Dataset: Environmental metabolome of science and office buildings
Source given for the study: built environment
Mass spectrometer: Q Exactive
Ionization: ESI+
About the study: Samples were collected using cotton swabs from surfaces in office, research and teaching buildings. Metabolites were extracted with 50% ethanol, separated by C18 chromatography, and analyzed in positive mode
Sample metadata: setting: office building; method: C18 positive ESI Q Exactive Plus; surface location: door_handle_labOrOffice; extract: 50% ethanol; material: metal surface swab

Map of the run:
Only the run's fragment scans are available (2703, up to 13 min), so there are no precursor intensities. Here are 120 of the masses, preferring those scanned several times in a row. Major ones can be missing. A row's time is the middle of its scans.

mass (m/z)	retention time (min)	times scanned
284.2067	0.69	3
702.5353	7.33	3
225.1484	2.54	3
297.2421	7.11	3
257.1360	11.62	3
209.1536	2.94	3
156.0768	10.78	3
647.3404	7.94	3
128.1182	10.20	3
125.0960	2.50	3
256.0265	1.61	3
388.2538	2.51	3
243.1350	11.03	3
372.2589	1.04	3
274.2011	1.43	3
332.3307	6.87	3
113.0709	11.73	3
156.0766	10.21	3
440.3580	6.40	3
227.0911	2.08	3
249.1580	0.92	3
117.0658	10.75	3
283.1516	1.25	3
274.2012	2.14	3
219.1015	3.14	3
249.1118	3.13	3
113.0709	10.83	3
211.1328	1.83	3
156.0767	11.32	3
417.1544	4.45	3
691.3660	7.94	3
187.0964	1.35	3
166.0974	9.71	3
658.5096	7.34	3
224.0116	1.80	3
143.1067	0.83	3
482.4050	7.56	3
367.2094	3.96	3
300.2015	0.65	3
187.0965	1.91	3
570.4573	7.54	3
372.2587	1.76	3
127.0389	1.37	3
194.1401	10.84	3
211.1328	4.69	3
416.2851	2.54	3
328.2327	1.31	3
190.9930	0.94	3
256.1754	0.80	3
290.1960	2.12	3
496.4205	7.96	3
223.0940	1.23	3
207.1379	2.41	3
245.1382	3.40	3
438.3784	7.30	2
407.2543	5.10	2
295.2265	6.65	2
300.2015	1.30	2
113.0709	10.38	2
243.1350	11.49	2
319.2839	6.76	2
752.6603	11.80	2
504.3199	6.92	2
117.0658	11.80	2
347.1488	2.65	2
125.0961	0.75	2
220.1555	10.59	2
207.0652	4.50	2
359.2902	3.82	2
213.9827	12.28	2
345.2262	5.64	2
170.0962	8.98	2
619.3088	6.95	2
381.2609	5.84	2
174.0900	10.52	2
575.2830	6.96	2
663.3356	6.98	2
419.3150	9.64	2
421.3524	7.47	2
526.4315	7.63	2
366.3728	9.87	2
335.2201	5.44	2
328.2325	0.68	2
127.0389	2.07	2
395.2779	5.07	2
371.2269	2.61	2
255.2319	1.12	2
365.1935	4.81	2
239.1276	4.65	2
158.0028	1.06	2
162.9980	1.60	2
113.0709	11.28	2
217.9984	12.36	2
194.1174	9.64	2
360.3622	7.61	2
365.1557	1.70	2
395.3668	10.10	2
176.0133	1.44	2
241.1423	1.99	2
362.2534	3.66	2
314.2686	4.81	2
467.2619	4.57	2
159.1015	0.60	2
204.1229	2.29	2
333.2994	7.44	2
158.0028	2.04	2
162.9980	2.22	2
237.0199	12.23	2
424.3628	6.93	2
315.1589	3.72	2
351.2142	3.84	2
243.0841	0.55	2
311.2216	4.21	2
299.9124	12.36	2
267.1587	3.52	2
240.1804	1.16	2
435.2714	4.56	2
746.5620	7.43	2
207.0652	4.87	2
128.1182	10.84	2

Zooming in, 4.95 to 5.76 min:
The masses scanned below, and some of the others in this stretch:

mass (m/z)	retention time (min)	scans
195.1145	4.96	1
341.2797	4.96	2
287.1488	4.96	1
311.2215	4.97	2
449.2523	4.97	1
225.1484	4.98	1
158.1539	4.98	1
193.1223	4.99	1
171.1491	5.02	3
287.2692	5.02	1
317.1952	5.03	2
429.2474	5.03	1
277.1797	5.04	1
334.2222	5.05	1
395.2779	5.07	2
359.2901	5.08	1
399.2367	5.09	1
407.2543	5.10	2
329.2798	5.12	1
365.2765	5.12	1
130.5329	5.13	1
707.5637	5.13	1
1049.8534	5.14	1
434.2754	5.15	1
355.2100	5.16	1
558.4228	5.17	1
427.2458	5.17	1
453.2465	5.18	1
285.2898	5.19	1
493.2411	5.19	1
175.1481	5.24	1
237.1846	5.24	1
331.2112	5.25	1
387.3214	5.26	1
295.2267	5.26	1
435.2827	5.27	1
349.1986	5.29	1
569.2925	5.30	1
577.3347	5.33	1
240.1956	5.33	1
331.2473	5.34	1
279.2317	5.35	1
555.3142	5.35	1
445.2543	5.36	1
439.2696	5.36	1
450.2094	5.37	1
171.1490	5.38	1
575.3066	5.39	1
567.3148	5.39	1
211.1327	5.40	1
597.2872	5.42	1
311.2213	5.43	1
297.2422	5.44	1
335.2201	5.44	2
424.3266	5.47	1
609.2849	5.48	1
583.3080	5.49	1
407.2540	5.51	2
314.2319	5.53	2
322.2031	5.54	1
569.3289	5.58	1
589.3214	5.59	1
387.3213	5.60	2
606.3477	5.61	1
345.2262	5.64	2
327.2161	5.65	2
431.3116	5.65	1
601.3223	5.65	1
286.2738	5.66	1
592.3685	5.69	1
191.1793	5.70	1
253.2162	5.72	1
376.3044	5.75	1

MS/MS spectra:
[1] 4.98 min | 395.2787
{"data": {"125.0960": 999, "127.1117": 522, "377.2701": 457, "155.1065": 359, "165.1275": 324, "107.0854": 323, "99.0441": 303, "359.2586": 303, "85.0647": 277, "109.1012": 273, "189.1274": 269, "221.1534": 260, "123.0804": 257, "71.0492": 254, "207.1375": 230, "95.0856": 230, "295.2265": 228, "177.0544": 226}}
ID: Composition C23H39O5+; not identified further. Estimated probability 0.98.
Peak assignments:
  m/z 359.2586 C23H35O3+
  m/z 295.2265 C18H31O3+
  m/z 221.1534 C14H21O2+
  m/z 207.1375 C13H19O2+
  m/z 189.1274 C13H17O+
  m/z 177.0544 C10H9O3+
  m/z 165.1275 C11H17O+
  m/z 155.1065 C9H15O2+
  m/z 127.1117 C8H15O+
  m/z 125.0960 C8H13O+
  m/z 123.0804 C8H11O+
  m/z 109.1012 C8H13+
  m/z 107.0854 C8H11+
  m/z 99.0441 C5H7O2+
  m/z 95.0856 C7H11+
  m/z 85.0647 C5H9O+
  m/z 71.0492 C4H7O+

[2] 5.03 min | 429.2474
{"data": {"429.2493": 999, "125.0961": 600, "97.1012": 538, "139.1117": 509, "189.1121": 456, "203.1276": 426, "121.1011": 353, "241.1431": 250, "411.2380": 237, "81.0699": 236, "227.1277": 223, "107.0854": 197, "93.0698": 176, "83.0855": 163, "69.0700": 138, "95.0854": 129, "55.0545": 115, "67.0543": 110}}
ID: Composition C22H37O8+; not identified further. Estimated probability 0.98.
Peak assignments:
  m/z 429.2493 C22H37O8+ precursor
  m/z 411.2380 C22H35O7+
  m/z 241.1431 C13H21O4+
  m/z 227.1277 C12H19O4+
  m/z 203.1276 C10H19O4+
  m/z 189.1121 C9H17O4+
  m/z 139.1117 C9H15O+
  m/z 125.0961 C8H13O+
  m/z 121.1011 C9H13+
  m/z 107.0854 C8H11+
  m/z 97.1012 C7H13+
  m/z 95.0854 C7H11+
  m/z 93.0698 C7H9+
  m/z 83.0855 C6H11+
  m/z 81.0699 C6H9+
  m/z 69.0700 C5H9+
  m/z 67.0543 C5H7+
  m/z 55.0545 C4H7+

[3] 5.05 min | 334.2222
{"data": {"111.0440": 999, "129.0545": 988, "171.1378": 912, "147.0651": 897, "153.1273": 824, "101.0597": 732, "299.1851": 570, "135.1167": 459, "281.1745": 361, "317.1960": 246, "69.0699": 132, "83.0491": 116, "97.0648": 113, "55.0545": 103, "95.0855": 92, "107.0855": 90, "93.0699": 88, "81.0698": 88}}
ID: Ion C16H32NO6+, likely [M+NH4]+ of C16H28O6; structure open. Estimated probability 0.99.
Candidates for C16H28O6 [M+NH4]+, with the chance of each:
  O=C(O)CCCCCCCCCOC(=O)CCCCC(=O)O (in silico) (17%)
  something else (83%)
Peak assignments:
  m/z 317.1960 C16H29O6+
  m/z 299.1851 C16H27O5+
  m/z 281.1745 C16H25O4+
  m/z 171.1378 C10H19O2+
  m/z 153.1273 C10H17O+
  m/z 147.0651 C6H11O4+
  m/z 135.1167 C10H15+
  m/z 129.0545 C6H9O3+
  m/z 111.0440 C6H7O2+
  m/z 107.0855 C8H11+
  m/z 101.0597 C5H9O2+
  m/z 97.0648 C6H9O+
  m/z 95.0855 C7H11+
  m/z 93.0699 C7H9+
  m/z 83.0491 C5H7O+
  m/z 81.0698 C6H9+
  m/z 69.0699 C5H9+
  m/z 55.0545 C4H7+

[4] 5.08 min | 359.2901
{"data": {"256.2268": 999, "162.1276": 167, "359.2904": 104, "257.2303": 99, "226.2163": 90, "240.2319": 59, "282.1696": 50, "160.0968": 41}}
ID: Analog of Lauramidopropyl betaine (CCCCCCCCCCCC(=O)NCCC[N+](C)(C)CC(=O)[O-]); mass difference +15.9949, +O. Formula C19H38N2O4, [M+H]+. The link is tentative.
Peak assignments:
  m/z 359.2904 C19H39N2O4+ precursor
  m/z 256.2268 C15H30NO2+
  m/z 240.2319 C15H30NO+

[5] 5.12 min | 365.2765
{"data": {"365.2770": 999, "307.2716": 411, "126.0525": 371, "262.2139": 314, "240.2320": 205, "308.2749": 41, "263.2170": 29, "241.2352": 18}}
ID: Lauramidopropyl betaine, CCCCCCCCCCCC(=O)NCCC[N+](C)(C)CC(=O)[O-] or a close isomer (C19H38N2O3, [M+Na]+). Estimated probability 0.94.
Peak assignments:
  m/z 365.2770 C19H38N2NaO3+ precursor
  m/z 307.2716 C17H36N2NaO+
  m/z 262.2139 C15H29NNaO+
  m/z 240.2320 C15H30NO+
  m/z 126.0525 C4H9NNaO2+

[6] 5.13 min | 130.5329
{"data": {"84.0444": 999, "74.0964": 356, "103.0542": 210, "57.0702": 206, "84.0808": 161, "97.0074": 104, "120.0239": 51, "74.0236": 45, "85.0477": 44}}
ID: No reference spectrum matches. No formula scored well.

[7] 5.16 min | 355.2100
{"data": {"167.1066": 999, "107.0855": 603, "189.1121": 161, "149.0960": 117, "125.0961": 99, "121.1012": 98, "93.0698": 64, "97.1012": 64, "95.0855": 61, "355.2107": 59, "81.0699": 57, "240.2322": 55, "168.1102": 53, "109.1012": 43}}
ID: Ion C19H31O6+, likely [M+H]+ of C19H30O6; structure open. Estimated probability 0.88.
Peak assignments:
  m/z 355.2107 C19H31O6+ precursor
  m/z 189.1121 C9H17O4+
  m/z 167.1066 C10H15O2+
  m/z 149.0960 C10H13O+
  m/z 125.0961 C8H13O+
  m/z 121.1012 C9H13+
  m/z 109.1012 C8H13+
  m/z 107.0855 C8H11+
  m/z 97.1012 C7H13+
  m/z 95.0855 C7H11+
  m/z 93.0698 C7H9+
  m/z 81.0699 C6H9+

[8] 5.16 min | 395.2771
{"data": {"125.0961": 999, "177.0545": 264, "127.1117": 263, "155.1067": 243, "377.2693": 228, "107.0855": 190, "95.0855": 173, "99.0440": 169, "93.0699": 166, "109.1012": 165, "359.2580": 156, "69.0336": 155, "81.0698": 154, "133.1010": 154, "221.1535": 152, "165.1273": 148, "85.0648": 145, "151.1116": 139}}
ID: Composition C23H39O5+; not identified further. Estimated probability 0.98.
Peak assignments:
  m/z 377.2693 C23H37O4+
  m/z 359.2580 C23H35O3+
  m/z 221.1535 C14H21O2+
  m/z 177.0545 C10H9O3+
  m/z 165.1273 C11H17O+
  m/z 155.1067 C9H15O2+
  m/z 151.1116 C10H15O+
  m/z 133.1010 C10H13+
  m/z 127.1117 C8H15O+
  m/z 125.0961 C8H13O+
  m/z 109.1012 C8H13+
  m/z 107.0855 C8H11+
  m/z 99.0440 C5H7O2+
  m/z 95.0855 C7H11+
  m/z 93.0699 C7H9+
  m/z 85.0648 C5H9O+
  m/z 81.0698 C6H9+
  m/z 69.0336 C4H5O+

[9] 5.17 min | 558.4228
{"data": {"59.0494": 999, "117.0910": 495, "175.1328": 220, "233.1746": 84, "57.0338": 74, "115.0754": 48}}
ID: [M+NH4]+ of C27H56O10: PPG (9), CC(O)COC(C)COC(C)COC(C)COC(C)COC(C)COC(C)COC(C)COC(C)CO. Estimated probability 0.95.
Candidates for C27H56O10 [M+NH4]+, with the chance of each:
  PPG (9), CC(O)COC(C)COC(C)COC(C)COC(C)COC(C)COC(C)COC(C)COC(C)CO (95%)
  something else (5%)
Peak assignments:
  m/z 233.1746 C12H25O4+
  m/z 175.1328 C9H19O3+
  m/z 117.0910 C6H13O2+
  m/z 115.0754 C6H11O2+
  m/z 59.0494 C3H7O+
  m/z 57.0338 C3H5O+

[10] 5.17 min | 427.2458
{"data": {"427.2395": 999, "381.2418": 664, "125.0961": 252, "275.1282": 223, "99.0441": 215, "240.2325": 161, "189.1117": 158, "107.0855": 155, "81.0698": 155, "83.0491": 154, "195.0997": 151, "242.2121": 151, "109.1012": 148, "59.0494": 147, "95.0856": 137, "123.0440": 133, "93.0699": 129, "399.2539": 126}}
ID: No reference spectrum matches. No formula scored well. By mass alone: 125.0961 C8H13O+, 123.0440 C7H7O2+, 109.1012 C8H13+, 107.0855 C8H11+, 99.0441 C5H7O2+, 95.0856 C7H11+, 93.0699 C7H9+, 83.0491 C5H7O+, 81.0698 C6H9+, 59.0494 C3H7O+.

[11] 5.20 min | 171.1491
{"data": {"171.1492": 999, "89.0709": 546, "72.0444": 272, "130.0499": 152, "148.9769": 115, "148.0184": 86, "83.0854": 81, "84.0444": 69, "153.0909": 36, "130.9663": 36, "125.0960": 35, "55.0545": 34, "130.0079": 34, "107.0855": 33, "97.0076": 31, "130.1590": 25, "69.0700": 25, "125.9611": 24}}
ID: Ion C9H19N2O+, likely [M+H]+ of C9H18N2O; structure open. Estimated probability 0.90.
Candidates for C9H18N2O [M+H]+, with the chance of each:
  3-Cyclohexyl-1,1-dimethylurea, CN(C)C(=O)NC1CCCCC1 (14%)
  something else (86%)
Peak assignments:
  m/z 171.1492 C9H19N2O+ precursor
  m/z 125.0960 C8H13O+
  m/z 107.0855 C8H11+
  m/z 89.0709 C3H9N2O+
  m/z 84.0444 C4H6NO+
  m/z 83.0854 C6H11+
  m/z 72.0444 C3H6NO+
  m/z 69.0700 C5H9+
  m/z 55.0545 C4H7+

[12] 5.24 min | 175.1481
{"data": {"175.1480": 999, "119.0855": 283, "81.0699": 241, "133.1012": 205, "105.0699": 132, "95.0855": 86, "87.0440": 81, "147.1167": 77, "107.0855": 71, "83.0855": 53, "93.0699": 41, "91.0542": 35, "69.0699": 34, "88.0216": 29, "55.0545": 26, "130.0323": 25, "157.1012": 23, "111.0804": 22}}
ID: Composition C13H19+; not identified further. Estimated probability 1.00.
Candidates for C13H20O [M+H-H2O]+, with the chance of each:
  2,5,5-trimethyl-1,3,6,7-tetrahydronaphthalen-2-ol, CC1(O)CC=C2C(=CCCC2(C)C)C1 (12%)
  CC1=CC2=CC(O)CC(C)(C)C2CC1 (in silico) (3%)
  something else (85%)
Peak assignments:
  m/z 175.1480 C13H19+ precursor
  m/z 147.1167 C11H15+
  m/z 133.1012 C10H13+
  m/z 119.0855 C9H11+
  m/z 107.0855 C8H11+
  m/z 105.0699 C8H9+
  m/z 95.0855 C7H11+
  m/z 93.0699 C7H9+
  m/z 91.0542 C7H7+
  m/z 83.0855 C6H11+
  m/z 81.0699 C6H9+
  m/z 69.0699 C5H9+
  m/z 55.0545 C4H7+

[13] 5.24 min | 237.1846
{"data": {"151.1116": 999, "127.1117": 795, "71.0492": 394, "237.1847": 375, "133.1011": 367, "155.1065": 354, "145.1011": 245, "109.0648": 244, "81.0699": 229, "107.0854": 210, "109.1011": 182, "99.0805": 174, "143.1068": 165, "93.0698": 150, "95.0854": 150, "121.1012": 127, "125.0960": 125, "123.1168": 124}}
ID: Composition C15H25O2+; not identified further. Estimated probability 1.00.
Peak assignments:
  m/z 237.1847 C15H25O2+ precursor
  m/z 155.1065 C9H15O2+
  m/z 151.1116 C10H15O+
  m/z 143.1068 C8H15O2+
  m/z 133.1011 C10H13+
  m/z 127.1117 C8H15O+
  m/z 125.0960 C8H13O+
  m/z 123.1168 C9H15+
  m/z 121.1012 C9H13+
  m/z 109.1011 C8H13+
  m/z 109.0648 C7H9O+
  m/z 107.0854 C8H11+
  m/z 99.0805 C6H11O+
  m/z 95.0854 C7H11+
  m/z 93.0698 C7H9+
  m/z 81.0699 C6H9+
  m/z 71.0492 C4H7O+

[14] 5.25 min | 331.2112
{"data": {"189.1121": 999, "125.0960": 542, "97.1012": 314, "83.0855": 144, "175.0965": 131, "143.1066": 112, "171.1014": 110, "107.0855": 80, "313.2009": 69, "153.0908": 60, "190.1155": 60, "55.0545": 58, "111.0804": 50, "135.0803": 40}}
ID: Ion C17H31O6+, likely [M+H]+ of C17H30O6; structure open. Estimated probability 0.97.
Candidates for C17H30O6 [M+H]+, with the chance of each:
  O=C(O)CCCCCCCOC(=O)CCCCCCCC(=O)O (in silico) (10%)
  something else (90%)
Peak assignments:
  m/z 313.2009 C17H29O5+
  m/z 189.1121 C9H17O4+
  m/z 175.0965 C8H15O4+
  m/z 171.1014 C9H15O3+
  m/z 153.0908 C9H13O2+
  m/z 143.1066 C8H15O2+
  m/z 135.0803 C9H11O+
  m/z 125.0960 C8H13O+
  m/z 111.0804 C7H11O+
  m/z 107.0855 C8H11+
  m/z 97.1012 C7H13+
  m/z 83.0855 C6H11+
  m/z 55.0545 C4H7+

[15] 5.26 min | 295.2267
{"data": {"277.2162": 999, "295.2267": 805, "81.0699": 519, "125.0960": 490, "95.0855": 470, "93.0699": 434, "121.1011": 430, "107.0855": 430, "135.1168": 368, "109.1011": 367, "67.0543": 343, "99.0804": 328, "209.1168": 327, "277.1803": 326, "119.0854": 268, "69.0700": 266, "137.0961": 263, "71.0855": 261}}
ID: Composition C18H31O3+; not identified further. Estimated probability 1.00.
Peak assignments:
  m/z 295.2267 C18H31O3+ precursor
  m/z 277.2162 C18H29O2+
  m/z 209.1168 C12H17O3+
  m/z 137.0961 C9H13O+
  m/z 135.1168 C10H15+
  m/z 125.0960 C8H13O+
  m/z 121.1011 C9H13+
  m/z 119.0854 C9H11+
  m/z 109.1011 C8H13+
  m/z 107.0855 C8H11+
  m/z 99.0804 C6H11O+
  m/z 95.0855 C7H11+
  m/z 93.0699 C7H9+
  m/z 81.0699 C6H9+
  m/z 71.0855 C5H11+
  m/z 69.0700 C5H9+
  m/z 67.0543 C5H7+

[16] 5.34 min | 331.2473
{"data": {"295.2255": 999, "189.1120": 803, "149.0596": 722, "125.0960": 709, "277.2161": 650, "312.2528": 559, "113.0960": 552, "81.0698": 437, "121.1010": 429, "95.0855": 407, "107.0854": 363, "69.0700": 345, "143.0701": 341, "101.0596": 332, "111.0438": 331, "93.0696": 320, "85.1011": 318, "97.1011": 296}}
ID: Ion formula probably C18H35O5+. Estimated probability 0.83.
Peak assignments:
  m/z 277.2161 C18H29O2+
  m/z 189.1120 C9H17O4+
  m/z 149.0596 C9H9O2+
  m/z 143.0701 C7H11O3+
  m/z 125.0960 C8H13O+
  m/z 121.1010 C9H13+
  m/z 113.0960 C7H13O+
  m/z 111.0438 C6H7O2+
  m/z 107.0854 C8H11+
  m/z 101.0596 C5H9O2+
  m/z 97.1011 C7H13+
  m/z 95.0855 C7H11+
  m/z 93.0696 C7H9+
  m/z 85.1011 C6H13+
  m/z 81.0698 C6H9+
  m/z 69.0700 C5H9+

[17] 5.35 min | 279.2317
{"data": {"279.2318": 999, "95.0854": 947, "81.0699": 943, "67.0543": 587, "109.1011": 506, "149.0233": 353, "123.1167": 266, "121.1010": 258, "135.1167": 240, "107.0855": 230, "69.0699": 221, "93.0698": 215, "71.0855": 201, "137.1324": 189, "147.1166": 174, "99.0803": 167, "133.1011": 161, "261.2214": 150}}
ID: Composition C18H31O2+; not identified further. Estimated probability 1.00.
Peak assignments:
  m/z 279.2318 C18H31O2+ precursor
  m/z 261.2214 C18H29O+
  m/z 147.1166 C11H15+
  m/z 137.1324 C10H17+
  m/z 135.1167 C10H15+
  m/z 133.1011 C10H13+
  m/z 123.1167 C9H15+
  m/z 121.1010 C9H13+
  m/z 109.1011 C8H13+
  m/z 107.0855 C8H11+
  m/z 99.0803 C6H11O+
  m/z 95.0854 C7H11+
  m/z 93.0698 C7H9+
  m/z 81.0699 C6H9+
  m/z 71.0855 C5H11+
  m/z 69.0699 C5H9+
  m/z 67.0543 C5H7+

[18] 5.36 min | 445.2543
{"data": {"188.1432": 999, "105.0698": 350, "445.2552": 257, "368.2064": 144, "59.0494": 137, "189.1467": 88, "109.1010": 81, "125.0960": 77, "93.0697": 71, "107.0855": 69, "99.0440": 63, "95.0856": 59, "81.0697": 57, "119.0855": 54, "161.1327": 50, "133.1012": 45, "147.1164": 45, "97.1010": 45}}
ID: Ion C21H37N2O8+, likely [M+NH4]+ of C21H33NO8; structure open. This ion alone may not settle the call. Estimated probability 0.72.
Peak assignments:
  m/z 445.2552 C21H37N2O8+ precursor
  m/z 368.2064 C19H30NO6+
  m/z 188.1432 C13H18N+
  m/z 161.1327 C12H17+
  m/z 147.1164 C11H15+
  m/z 133.1012 C10H13+
  m/z 125.0960 C8H13O+
  m/z 119.0855 C9H11+
  m/z 109.1010 C8H13+
  m/z 107.0855 C8H11+
  m/z 105.0698 C8H9+
  m/z 99.0440 C5H7O2+
  m/z 97.1010 C7H13+
  m/z 95.0856 C7H11+
  m/z 93.0697 C7H9+
  m/z 81.0697 C6H9+
  m/z 59.0494 C3H7O+

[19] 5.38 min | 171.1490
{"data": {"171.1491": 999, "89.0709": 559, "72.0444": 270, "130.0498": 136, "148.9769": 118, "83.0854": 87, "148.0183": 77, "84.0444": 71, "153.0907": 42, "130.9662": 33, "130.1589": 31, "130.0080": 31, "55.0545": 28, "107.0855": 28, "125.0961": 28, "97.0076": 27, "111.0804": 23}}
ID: Ion C9H19N2O+, likely [M+H]+ of C9H18N2O; structure open. Estimated probability 0.91.
Candidates for C9H18N2O [M+H]+, with the chance of each:
  3-Cyclohexyl-1,1-dimethylurea, CN(C)C(=O)NC1CCCCC1 (14%)
  something else (86%)
Peak assignments:
  m/z 171.1491 C9H19N2O+ precursor
  m/z 125.0961 C8H13O+
  m/z 111.0804 C7H11O+
  m/z 107.0855 C8H11+
  m/z 89.0709 C3H9N2O+
  m/z 84.0444 C4H6NO+
  m/z 83.0854 C6H11+
  m/z 72.0444 C3H6NO+
  m/z 55.0545 C4H7+

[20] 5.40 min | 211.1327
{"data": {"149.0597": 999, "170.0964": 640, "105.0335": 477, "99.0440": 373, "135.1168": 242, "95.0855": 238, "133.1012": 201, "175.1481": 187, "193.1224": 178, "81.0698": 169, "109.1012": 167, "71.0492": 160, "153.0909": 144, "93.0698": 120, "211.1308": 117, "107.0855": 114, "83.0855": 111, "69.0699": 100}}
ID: Ion C12H19O3+, likely [M+H]+ of C12H18O3; structure open. Estimated probability 0.93.
Peak assignments:
  m/z 211.1308 C12H19O3+ precursor
  m/z 193.1224 C12H17O2+
  m/z 153.0909 C9H13O2+
  m/z 149.0597 C9H9O2+
  m/z 135.1168 C10H15+
  m/z 133.1012 C10H13+
  m/z 109.1012 C8H13+
  m/z 107.0855 C8H11+
  m/z 105.0335 C7H5O+
  m/z 99.0440 C5H7O2+
  m/z 95.0855 C7H11+
  m/z 93.0698 C7H9+
  m/z 83.0855 C6H11+
  m/z 81.0698 C6H9+
  m/z 71.0492 C4H7O+
  m/z 69.0699 C5H9+

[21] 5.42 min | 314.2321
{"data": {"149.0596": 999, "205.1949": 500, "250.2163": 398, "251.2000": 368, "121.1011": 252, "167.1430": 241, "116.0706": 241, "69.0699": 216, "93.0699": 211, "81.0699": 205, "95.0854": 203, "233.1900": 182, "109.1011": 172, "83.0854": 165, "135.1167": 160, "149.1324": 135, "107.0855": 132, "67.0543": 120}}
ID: Composition C17H32NO4+; not identified further. Estimated probability 0.96.
Peak assignments:
  m/z 251.2000 C16H27O2+
  m/z 250.2163 C16H28NO+
  m/z 233.1900 C16H25O+
  m/z 205.1949 C15H25+
  m/z 167.1430 C11H19O+
  m/z 149.1324 C11H17+
  m/z 149.0596 C9H9O2+
  m/z 135.1167 C10H15+
  m/z 121.1011 C9H13+
  m/z 116.0706 C5H10NO2+
  m/z 109.1011 C8H13+
  m/z 107.0855 C8H11+
  m/z 95.0854 C7H11+
  m/z 93.0699 C7H9+
  m/z 83.0854 C6H11+
  m/z 81.0699 C6H9+
  m/z 69.0699 C5H9+
  m/z 67.0543 C5H7+

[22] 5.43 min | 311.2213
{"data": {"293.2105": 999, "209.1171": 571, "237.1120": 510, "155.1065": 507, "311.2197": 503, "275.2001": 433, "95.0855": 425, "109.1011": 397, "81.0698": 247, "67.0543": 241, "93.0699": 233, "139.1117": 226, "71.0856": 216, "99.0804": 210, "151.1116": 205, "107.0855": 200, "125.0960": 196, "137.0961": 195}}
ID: Composition C18H31O4+; not identified further. Estimated probability 1.00. Class: Fatty Acyls.
Peak assignments:
  m/z 311.2197 C18H31O4+ precursor
  m/z 293.2105 C18H29O3+
  m/z 275.2001 C18H27O2+
  m/z 209.1171 C12H17O3+
  m/z 155.1065 C9H15O2+
  m/z 151.1116 C10H15O+
  m/z 139.1117 C9H15O+
  m/z 137.0961 C9H13O+
  m/z 125.0960 C8H13O+
  m/z 109.1011 C8H13+
  m/z 107.0855 C8H11+
  m/z 99.0804 C6H11O+
  m/z 95.0855 C7H11+
  m/z 93.0699 C7H9+
  m/z 81.0698 C6H9+
  m/z 71.0856 C5H11+
  m/z 67.0543 C5H7+

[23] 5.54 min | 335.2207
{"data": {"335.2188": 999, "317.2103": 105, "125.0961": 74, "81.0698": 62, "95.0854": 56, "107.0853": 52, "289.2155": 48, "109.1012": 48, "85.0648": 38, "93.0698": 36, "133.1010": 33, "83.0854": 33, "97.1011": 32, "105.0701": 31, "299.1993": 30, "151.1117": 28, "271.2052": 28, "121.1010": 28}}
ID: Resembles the [M+H-2H2O]+ spectrum of FA 18:2;O3 (m/z 293.2111); the precursor differs by +C2H2O. That gives C20H31O4+. The scaffold is a hypothesis.
Peak assignments:
  m/z 335.2188 C20H31O4+ precursor
  m/z 317.2103 C20H29O3+
  m/z 289.2155 C19H29O2+
  m/z 271.2052 C19H27O+
  m/z 151.1117 C10H15O+
  m/z 133.1010 C10H13+
  m/z 125.0961 C8H13O+
  m/z 121.1010 C9H13+
  m/z 109.1012 C8H13+
  m/z 107.0853 C8H11+
  m/z 105.0701 C8H9+
  m/z 97.1011 C7H13+
  m/z 95.0854 C7H11+
  m/z 93.0698 C7H9+
  m/z 83.0854 C6H11+
  m/z 81.0698 C6H9+

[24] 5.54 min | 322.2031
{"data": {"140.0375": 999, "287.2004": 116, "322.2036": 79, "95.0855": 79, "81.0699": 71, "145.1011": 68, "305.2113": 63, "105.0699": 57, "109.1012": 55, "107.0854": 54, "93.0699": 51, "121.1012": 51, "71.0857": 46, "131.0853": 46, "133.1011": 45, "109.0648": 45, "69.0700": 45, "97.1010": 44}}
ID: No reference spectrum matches. No formula scored well. By mass alone: 145.1011 C11H13+, 121.1012 C9H13+, 109.1012 C8H13+, 107.0854 C8H11+, 105.0699 C8H9+, 95.0855 C7H11+, 93.0699 C7H9+, 81.0699 C6H9+.

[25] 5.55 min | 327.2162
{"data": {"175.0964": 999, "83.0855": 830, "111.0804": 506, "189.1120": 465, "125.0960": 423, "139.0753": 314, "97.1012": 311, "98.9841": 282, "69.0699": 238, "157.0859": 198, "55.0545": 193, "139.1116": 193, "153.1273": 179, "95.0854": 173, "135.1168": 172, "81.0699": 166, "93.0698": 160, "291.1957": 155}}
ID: Ion formula probably C18H31O5+. Estimated probability 0.79.
Peak assignments:
  m/z 291.1957 C18H27O3+
  m/z 189.1120 C9H17O4+
  m/z 175.0964 C8H15O4+
  m/z 157.0859 C8H13O3+
  m/z 153.1273 C10H17O+
  m/z 139.1116 C9H15O+
  m/z 139.0753 C8H11O2+
  m/z 135.1168 C10H15+
  m/z 125.0960 C8H13O+
  m/z 111.0804 C7H11O+
  m/z 97.1012 C7H13+
  m/z 95.0854 C7H11+
  m/z 93.0698 C7H9+
  m/z 83.0855 C6H11+
  m/z 81.0699 C6H9+
  m/z 69.0699 C5H9+
  m/z 55.0545 C4H7+

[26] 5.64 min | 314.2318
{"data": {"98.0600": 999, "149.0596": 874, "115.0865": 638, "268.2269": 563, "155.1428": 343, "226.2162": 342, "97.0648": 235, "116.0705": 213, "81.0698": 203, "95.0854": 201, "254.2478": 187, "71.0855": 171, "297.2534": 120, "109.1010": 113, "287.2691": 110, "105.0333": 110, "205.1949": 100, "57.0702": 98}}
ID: Ion formula probably C17H32NO4+. Estimated probability 0.81.
Peak assignments:
  m/z 268.2269 C16H30NO2+
  m/z 226.2162 C14H28NO+
  m/z 205.1949 C15H25+
  m/z 155.1428 C10H19O+
  m/z 149.0596 C9H9O2+
  m/z 116.0705 C5H10NO2+
  m/z 109.1010 C8H13+
  m/z 105.0333 C7H5O+
  m/z 98.0600 C5H8NO+
  m/z 97.0648 C6H9O+
  m/z 95.0854 C7H11+
  m/z 81.0698 C6H9+
  m/z 71.0855 C5H11+
  m/z 57.0702 C4H9+

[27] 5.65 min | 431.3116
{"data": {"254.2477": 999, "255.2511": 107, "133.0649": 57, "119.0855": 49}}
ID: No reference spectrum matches. Formula candidates: C22H43N2O6+, score 0.14.

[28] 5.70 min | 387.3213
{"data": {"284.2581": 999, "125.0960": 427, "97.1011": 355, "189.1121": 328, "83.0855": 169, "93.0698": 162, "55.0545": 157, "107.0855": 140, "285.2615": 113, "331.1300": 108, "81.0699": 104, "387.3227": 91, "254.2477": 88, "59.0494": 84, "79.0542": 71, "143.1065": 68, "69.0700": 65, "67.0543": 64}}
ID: Ion formula probably C21H43N2O4+. Estimated probability 0.75.
Peak assignments:
  m/z 387.3227 C21H43N2O4+ precursor
  m/z 284.2581 C17H34NO2+
  m/z 254.2477 C16H32NO+
  m/z 189.1121 C9H17O4+
  m/z 143.1065 C8H15O2+
  m/z 125.0960 C8H13O+
  m/z 107.0855 C8H11+
  m/z 97.1011 C7H13+
  m/z 93.0698 C7H9+
  m/z 83.0855 C6H11+
  m/z 81.0699 C6H9+
  m/z 79.0542 C6H7+
  m/z 69.0700 C5H9+
  m/z 67.0543 C5H7+
  m/z 59.0494 C3H7O+
  m/z 55.0545 C4H7+

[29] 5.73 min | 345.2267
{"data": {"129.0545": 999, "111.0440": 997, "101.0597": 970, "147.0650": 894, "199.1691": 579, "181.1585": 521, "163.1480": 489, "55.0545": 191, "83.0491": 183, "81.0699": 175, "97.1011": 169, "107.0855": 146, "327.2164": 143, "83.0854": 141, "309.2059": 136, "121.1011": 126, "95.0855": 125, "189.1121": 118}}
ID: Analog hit: 3-hydroxylauroyl glutamic acid | CCCCCCCCCC(O)CC(=O)NC(CCC(=O)O)C(=O)O | [M+H]+ | delta -0.9952 | +CH -N. Likely C18H32O6, observed as [M+H]+. The scaffold is a hypothesis.
Peak assignments:
  m/z 327.2164 C18H31O5+
  m/z 309.2059 C18H29O4+
  m/z 181.1585 C12H21O+
  m/z 163.1480 C12H19+
  m/z 147.0650 C6H11O4+
  m/z 129.0545 C6H9O3+
  m/z 121.1011 C9H13+
  m/z 107.0855 C8H11+
  m/z 101.0597 C5H9O2+
  m/z 97.1011 C7H13+
  m/z 95.0855 C7H11+
  m/z 83.0854 C6H11+
  m/z 83.0491 C5H7O+
  m/z 81.0699 C6H9+
  m/z 55.0545 C4H7+

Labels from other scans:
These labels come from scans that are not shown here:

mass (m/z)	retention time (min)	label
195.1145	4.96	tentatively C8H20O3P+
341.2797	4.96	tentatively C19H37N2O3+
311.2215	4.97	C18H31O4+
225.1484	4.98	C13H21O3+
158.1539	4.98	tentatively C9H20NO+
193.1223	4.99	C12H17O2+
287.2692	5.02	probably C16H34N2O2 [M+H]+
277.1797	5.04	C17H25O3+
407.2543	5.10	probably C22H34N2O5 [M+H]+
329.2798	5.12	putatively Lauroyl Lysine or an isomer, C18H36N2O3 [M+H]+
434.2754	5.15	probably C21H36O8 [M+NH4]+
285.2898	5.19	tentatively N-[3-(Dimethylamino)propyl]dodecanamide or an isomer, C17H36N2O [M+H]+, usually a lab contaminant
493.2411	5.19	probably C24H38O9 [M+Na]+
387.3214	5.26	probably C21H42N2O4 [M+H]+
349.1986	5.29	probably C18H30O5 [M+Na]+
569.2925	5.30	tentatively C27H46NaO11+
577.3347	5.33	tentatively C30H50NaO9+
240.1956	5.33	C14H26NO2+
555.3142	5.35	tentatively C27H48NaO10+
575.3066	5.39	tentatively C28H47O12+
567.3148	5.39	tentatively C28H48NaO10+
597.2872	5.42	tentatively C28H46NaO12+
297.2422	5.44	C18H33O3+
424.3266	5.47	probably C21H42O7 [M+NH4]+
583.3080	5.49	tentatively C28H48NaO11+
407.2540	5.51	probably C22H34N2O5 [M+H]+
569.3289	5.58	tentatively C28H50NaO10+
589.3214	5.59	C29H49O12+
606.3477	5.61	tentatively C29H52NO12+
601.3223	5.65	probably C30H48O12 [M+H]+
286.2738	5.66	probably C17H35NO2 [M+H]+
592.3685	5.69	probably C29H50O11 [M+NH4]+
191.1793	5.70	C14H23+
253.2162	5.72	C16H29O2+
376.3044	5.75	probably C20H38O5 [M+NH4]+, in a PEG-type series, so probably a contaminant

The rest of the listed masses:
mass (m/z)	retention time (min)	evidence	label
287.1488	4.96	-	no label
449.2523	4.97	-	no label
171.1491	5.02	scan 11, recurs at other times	probably C9H18N2O [M+H]+ (perhaps background, or a peak's tail)
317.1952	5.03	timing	probably [M+H]+ of the molecule that gives 334.2222 (C16H28O6)
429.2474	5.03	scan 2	C22H37O8+
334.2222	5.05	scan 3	probably C16H28O6 [M+NH4]+
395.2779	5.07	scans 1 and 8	C23H39O5+
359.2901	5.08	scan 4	probably C19H38N2O4 [M+H]+
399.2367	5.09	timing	probably [M+H-H2O]+ of the molecule that gives 434.2754 (C21H36O8)
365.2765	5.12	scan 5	Lauramidopropyl betaine or an isomer, C19H38N2O3 [M+Na]+, usually a lab contaminant
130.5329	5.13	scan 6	no label
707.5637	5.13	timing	probably [2M+Na]+ of the molecule that gives 365.2765 (Lauramidopropyl betaine or an isomer), usually a lab contaminant
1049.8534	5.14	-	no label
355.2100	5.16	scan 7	probably C19H30O6 [M+H]+
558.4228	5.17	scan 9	PPG (9), C27H56O10 [M+NH4]+, usually a lab contaminant
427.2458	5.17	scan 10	no label
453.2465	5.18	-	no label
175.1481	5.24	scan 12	C13H19+
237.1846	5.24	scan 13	C15H25O2+
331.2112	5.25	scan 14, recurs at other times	probably C17H30O6 [M+H]+ (perhaps background, or a peak's tail)
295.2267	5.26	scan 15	C18H31O3+
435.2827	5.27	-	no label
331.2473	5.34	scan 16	tentatively C18H35O5+
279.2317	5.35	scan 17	C18H31O2+
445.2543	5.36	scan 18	probably C21H33NO8 [M+NH4]+
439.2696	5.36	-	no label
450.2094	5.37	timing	probably [M+Na]+ of the molecule that gives 445.2543 (C21H33NO8)
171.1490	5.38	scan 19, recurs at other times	probably C9H18N2O [M+H]+ (perhaps background, or a peak's tail)
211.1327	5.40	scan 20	probably C12H18O3 [M+H]+, in a PEG-type series, so probably a contaminant
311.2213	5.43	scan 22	C18H31O4+
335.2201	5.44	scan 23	C20H31O4+
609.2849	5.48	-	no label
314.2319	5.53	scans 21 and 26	C17H32NO4+
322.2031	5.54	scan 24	no label
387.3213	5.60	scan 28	tentatively C21H43N2O4+
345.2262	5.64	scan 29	probably C18H32O6 [M+H]+
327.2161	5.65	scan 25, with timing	probably [M+H-H2O]+ of the molecule that gives 345.2262 (C18H32O6)
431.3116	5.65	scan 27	no label

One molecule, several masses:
- At 5.05 min, 2 masses probably come from one molecule, C16H28O6: 334.2222 [M+NH4]+ and 317.1952 [M+H]+.
- At 5.12 min, 2 masses probably come from one molecule, Lauramidopropyl betaine or an isomer (C19H38N2O3), usually a lab contaminant: 365.2765 [M+Na]+ and 707.5637 [2M+Na]+.
- At 5.15 min, 2 masses probably come from one molecule, C21H36O8: 434.2754 [M+NH4]+ and 399.2367 [M+H-H2O]+.
- At 5.36 min, 2 masses probably come from one molecule, C21H33NO8: 445.2543 [M+NH4]+ and 450.2094 [M+Na]+.
- At 5.64 min, 2 masses probably come from one molecule, C18H32O6: 345.2262 [M+H]+ and 327.2161 [M+H-H2O]+.